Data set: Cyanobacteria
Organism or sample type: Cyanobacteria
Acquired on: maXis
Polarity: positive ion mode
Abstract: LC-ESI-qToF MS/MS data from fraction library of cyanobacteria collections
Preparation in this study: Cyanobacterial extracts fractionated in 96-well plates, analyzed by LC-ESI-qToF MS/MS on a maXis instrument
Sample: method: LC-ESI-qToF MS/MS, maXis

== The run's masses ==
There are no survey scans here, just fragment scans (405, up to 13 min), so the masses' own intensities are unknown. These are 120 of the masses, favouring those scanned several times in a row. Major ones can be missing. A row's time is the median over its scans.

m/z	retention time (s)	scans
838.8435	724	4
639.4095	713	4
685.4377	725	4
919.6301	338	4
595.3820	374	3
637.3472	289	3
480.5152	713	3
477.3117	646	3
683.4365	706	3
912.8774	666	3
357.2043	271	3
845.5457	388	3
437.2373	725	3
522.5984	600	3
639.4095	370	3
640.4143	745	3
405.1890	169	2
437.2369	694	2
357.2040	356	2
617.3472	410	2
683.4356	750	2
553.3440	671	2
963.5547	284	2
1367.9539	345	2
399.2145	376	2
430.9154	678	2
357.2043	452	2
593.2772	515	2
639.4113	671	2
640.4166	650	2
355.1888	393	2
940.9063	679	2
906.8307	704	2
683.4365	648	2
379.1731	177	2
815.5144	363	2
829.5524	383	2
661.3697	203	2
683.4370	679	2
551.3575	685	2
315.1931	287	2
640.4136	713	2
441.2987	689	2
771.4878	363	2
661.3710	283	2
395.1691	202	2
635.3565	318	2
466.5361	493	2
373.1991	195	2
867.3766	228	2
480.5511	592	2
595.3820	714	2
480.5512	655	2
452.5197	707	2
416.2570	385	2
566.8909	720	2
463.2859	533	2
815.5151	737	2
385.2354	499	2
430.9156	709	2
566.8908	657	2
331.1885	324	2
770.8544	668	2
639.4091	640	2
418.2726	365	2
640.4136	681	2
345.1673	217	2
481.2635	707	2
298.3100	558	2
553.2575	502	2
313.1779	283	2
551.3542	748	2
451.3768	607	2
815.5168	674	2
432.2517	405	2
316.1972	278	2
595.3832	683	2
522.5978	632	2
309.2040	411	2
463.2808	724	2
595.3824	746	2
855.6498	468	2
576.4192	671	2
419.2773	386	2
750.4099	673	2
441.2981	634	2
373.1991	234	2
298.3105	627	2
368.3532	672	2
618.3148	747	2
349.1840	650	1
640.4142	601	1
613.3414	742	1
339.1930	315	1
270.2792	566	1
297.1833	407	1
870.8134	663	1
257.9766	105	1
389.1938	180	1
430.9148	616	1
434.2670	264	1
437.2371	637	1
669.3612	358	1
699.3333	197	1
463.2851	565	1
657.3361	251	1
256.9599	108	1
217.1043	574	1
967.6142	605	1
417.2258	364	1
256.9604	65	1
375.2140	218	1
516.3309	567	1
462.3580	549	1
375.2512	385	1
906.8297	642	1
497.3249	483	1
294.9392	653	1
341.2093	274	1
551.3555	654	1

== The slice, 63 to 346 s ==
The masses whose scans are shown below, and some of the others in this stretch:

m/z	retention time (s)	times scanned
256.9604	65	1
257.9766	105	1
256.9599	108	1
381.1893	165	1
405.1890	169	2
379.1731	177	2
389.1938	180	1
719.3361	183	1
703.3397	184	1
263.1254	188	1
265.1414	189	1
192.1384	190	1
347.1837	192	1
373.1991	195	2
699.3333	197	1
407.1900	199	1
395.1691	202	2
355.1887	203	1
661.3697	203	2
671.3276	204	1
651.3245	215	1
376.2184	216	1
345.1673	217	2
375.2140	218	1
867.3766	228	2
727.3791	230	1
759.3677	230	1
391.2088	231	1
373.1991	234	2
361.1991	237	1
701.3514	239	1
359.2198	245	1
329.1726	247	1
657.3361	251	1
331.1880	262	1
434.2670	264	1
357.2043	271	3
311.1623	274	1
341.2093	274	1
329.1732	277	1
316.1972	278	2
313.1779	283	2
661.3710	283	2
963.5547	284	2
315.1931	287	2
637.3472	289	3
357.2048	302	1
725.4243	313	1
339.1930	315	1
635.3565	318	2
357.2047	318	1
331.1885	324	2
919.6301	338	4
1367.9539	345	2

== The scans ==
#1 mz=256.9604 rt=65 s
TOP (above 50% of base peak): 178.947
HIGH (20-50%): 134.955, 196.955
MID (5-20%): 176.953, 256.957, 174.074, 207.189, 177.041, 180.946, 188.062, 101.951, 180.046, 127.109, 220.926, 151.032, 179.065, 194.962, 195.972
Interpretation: Likely inorganic or metal-containing ion. A better scan would help confirm this.

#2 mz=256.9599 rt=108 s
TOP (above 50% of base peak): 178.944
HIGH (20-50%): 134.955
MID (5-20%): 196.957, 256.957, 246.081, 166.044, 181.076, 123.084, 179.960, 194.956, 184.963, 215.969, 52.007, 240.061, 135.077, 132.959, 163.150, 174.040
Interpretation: Likely inorganic or metal-containing ion. A better scan would help confirm this.

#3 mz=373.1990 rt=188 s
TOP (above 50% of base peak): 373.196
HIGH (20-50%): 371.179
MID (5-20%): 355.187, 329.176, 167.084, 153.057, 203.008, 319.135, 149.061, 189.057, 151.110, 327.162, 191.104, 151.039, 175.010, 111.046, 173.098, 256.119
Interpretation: Ion formula probably C20H30NaO5+.

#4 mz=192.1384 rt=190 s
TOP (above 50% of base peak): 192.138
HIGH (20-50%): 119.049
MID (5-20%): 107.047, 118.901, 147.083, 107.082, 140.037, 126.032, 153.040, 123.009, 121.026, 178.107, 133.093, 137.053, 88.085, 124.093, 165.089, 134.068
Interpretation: Ion formula probably C12H18NO+.

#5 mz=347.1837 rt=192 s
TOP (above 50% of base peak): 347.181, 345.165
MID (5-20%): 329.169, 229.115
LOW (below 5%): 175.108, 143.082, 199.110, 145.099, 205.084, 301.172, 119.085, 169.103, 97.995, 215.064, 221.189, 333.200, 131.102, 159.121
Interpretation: Ion formula probably C18H28NaO5+. This ion alone may not settle the call.

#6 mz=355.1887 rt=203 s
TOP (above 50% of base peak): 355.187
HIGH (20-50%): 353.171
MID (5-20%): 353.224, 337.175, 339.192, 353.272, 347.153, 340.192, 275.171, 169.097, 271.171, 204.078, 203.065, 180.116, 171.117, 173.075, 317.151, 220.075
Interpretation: Ion formula probably C20H28NaO4+. A better scan would help confirm this.

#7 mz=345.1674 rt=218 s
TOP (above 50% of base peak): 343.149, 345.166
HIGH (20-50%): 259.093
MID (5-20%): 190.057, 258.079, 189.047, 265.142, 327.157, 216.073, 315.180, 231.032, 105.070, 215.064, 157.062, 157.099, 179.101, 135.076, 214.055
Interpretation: Ion formula probably C18H26NaO5+.

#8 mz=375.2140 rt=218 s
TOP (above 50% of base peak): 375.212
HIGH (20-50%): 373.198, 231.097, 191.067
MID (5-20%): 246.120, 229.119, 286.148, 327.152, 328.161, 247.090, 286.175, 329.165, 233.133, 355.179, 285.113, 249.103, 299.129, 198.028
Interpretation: Ion formula probably C20H32NaO5+. A better scan would help confirm this.

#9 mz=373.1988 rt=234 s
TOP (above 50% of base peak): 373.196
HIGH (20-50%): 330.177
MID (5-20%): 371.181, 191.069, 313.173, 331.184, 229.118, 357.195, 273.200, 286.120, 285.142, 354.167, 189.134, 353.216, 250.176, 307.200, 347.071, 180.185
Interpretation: Ion formula probably C20H30NaO5+. A better scan would help confirm this.

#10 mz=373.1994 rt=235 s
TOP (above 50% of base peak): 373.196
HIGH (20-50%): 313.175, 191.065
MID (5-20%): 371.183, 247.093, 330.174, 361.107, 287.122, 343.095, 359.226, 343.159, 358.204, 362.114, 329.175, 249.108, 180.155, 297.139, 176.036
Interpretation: Ion formula probably C20H30NaO5+. A better scan would help confirm this.

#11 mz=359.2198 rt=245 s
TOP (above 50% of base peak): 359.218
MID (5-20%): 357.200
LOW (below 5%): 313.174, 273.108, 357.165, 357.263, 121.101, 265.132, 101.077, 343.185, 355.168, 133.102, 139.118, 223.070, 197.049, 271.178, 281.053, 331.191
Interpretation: Ion formula probably C20H32NaO4+.

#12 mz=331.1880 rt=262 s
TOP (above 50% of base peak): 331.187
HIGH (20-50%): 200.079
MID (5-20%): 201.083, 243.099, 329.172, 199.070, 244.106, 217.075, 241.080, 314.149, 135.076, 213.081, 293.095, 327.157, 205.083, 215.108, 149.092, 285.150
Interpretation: Ion formula probably C18H28NaO4+. A better scan would help confirm this.

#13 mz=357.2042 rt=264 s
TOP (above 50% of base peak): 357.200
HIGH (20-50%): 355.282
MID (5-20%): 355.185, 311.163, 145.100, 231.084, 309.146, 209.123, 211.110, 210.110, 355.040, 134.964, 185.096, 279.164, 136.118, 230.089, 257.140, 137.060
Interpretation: Ion formula probably C20H30NaO4+. This ion alone may not settle the call.

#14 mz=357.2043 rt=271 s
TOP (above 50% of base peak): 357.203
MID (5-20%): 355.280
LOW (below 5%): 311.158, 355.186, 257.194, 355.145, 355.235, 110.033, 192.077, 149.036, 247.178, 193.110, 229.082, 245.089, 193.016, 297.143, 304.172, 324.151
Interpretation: Ion formula probably C20H30NaO4+. This ion alone may not settle the call.

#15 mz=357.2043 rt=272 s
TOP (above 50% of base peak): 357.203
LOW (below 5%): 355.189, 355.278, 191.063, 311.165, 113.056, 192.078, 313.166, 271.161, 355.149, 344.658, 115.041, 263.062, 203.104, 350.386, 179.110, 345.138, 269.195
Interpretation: Ion formula probably C20H30NaO4+.

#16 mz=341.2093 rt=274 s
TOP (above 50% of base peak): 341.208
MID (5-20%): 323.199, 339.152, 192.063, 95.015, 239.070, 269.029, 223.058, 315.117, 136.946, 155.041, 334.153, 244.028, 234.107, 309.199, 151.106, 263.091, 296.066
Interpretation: Ion formula probably C22H29O3+. A better scan would help confirm this.

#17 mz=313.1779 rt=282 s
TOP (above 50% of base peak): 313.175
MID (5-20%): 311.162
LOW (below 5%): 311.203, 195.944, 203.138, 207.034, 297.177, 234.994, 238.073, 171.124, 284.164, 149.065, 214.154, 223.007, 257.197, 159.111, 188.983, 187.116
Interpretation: Ion formula probably C18H26NaO3+. This ion alone may not settle the call.

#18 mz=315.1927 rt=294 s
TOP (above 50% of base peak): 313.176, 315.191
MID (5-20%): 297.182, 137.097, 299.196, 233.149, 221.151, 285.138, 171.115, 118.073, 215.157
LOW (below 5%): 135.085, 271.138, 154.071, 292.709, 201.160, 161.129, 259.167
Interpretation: Ion formula probably C18H28NaO3+. This ion alone may not settle the call.

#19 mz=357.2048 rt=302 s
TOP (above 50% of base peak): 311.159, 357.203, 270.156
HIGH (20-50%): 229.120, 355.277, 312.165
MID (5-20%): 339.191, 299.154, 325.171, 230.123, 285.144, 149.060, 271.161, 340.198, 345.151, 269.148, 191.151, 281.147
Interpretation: Ion formula probably C20H30NaO4+. A better scan would help confirm this.
Annotated peaks:
- 149.060 = C9H9O2+
- 285.144 = C16H22NaO3+
- 311.159 = C18H24NaO3+
- 339.191 = C20H28NaO3+
- 357.203 = C20H30NaO4+ (precursor)

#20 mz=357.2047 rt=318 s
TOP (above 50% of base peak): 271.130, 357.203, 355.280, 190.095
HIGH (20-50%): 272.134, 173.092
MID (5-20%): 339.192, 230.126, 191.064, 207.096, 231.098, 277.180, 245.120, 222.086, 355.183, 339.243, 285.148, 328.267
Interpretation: Ion formula probably C20H30NaO4+. A better scan would help confirm this.
Annotated peaks:
- 173.092 = C10H14NaO+
- 231.098 = C12H16NaO3+
- 245.120 = C15H17O3+
- 339.192 = C20H28NaO3+
- 357.203 = C20H30NaO4+ (precursor)

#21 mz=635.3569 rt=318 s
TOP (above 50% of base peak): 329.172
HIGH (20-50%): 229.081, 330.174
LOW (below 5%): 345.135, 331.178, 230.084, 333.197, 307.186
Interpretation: Ion formula probably C36H52NaO8+.
Annotated peaks:
- 229.081 = C12H14NaO3+
- 345.135 = C19H21O6+

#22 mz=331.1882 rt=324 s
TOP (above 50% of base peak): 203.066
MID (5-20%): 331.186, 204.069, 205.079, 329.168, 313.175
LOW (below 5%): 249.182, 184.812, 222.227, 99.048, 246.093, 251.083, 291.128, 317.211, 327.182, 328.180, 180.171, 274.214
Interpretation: Ion formula probably C20H27O4+. A better scan would help confirm this. Much of the strong signal is not assigned to this ion.

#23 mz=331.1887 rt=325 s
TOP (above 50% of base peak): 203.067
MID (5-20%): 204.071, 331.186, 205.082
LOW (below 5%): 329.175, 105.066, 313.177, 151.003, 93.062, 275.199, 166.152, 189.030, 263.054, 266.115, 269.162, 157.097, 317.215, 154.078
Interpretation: Ion formula probably C20H27O4+. A better scan would help confirm this. Much of the strong signal is not assigned to this ion.

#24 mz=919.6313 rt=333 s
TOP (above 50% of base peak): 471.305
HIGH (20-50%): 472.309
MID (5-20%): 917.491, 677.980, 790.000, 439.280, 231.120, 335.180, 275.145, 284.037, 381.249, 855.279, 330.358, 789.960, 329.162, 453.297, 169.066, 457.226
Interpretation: Composition C54H88NaO10+; not identified further. A better scan would help confirm this.
Annotated peaks:
- 169.066 = C12H9O+
- 329.162 = C16H25O7+
- 381.249 = C18H37O8+
- 457.226 = C26H33O7+
Possible structures for C27H44O5 [2M+Na]+ (probability):
- CC(=CCCC(C)C1CCC2C3C(O)CC4CC(O)CCC4(C)C3CC(O)C12C)C(=O)O: 0.18
- something else: 0.82

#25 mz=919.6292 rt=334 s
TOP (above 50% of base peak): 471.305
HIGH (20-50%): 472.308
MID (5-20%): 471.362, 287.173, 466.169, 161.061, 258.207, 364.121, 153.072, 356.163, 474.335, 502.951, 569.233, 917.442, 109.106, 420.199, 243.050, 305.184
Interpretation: Composition C54H88NaO10+; not identified further. A better scan would help confirm this.
Annotated peaks:
- 161.061 = C10H9O2+
- 569.233 = C29H38NaO10+
Possible structures for C27H44O5 [2M+Na]+ (probability):
- CC(=CCCC(C)C1CCC2C3C(O)CC4CC(O)CCC4(C)C3CC(O)C12C)C(=O)O: 0.18
- something else: 0.82

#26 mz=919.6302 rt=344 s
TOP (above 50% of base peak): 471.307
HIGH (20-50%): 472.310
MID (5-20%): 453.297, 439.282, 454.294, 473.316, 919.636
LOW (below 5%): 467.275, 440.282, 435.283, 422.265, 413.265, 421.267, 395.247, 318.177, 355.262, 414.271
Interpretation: Composition C54H88NaO10+; not identified further. A better scan would help confirm this.

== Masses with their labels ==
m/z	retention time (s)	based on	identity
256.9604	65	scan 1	probably an inorganic or metal-containing ion
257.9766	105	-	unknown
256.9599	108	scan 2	probably an inorganic or metal-containing ion
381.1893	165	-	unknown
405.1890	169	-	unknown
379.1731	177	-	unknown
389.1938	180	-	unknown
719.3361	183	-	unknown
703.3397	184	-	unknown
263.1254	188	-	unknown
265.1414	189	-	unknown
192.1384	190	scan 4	tentatively C12H18NO+
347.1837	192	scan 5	tentatively C18H28NaO5+
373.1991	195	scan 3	tentatively C20H30NaO5+
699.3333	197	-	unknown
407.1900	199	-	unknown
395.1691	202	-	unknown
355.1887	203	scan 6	tentatively C20H28NaO4+
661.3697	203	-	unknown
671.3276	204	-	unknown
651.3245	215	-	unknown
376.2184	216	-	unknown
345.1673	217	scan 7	tentatively C18H26NaO5+
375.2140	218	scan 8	tentatively C20H32NaO5+
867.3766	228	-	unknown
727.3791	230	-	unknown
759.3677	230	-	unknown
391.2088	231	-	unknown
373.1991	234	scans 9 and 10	tentatively C20H30NaO5+
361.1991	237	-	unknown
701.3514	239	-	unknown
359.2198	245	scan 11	tentatively C20H32NaO4+
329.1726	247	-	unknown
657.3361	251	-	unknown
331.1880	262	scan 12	tentatively C18H28NaO4+
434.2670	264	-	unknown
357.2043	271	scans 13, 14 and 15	tentatively C20H30NaO4+
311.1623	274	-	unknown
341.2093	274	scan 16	tentatively C22H29O3+
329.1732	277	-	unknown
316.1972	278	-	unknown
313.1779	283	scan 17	tentatively C18H26NaO3+
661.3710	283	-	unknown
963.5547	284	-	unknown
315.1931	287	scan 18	tentatively C18H28NaO3+
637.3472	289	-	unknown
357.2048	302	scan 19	tentatively C20H30NaO4+
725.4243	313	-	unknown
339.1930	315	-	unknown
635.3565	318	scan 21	tentatively C36H52NaO8+
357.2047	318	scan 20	tentatively C20H30NaO4+
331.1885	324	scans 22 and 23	tentatively C20H27O4+ (the spectrum may be mixed)
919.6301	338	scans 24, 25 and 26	probably C54H88NaO10+
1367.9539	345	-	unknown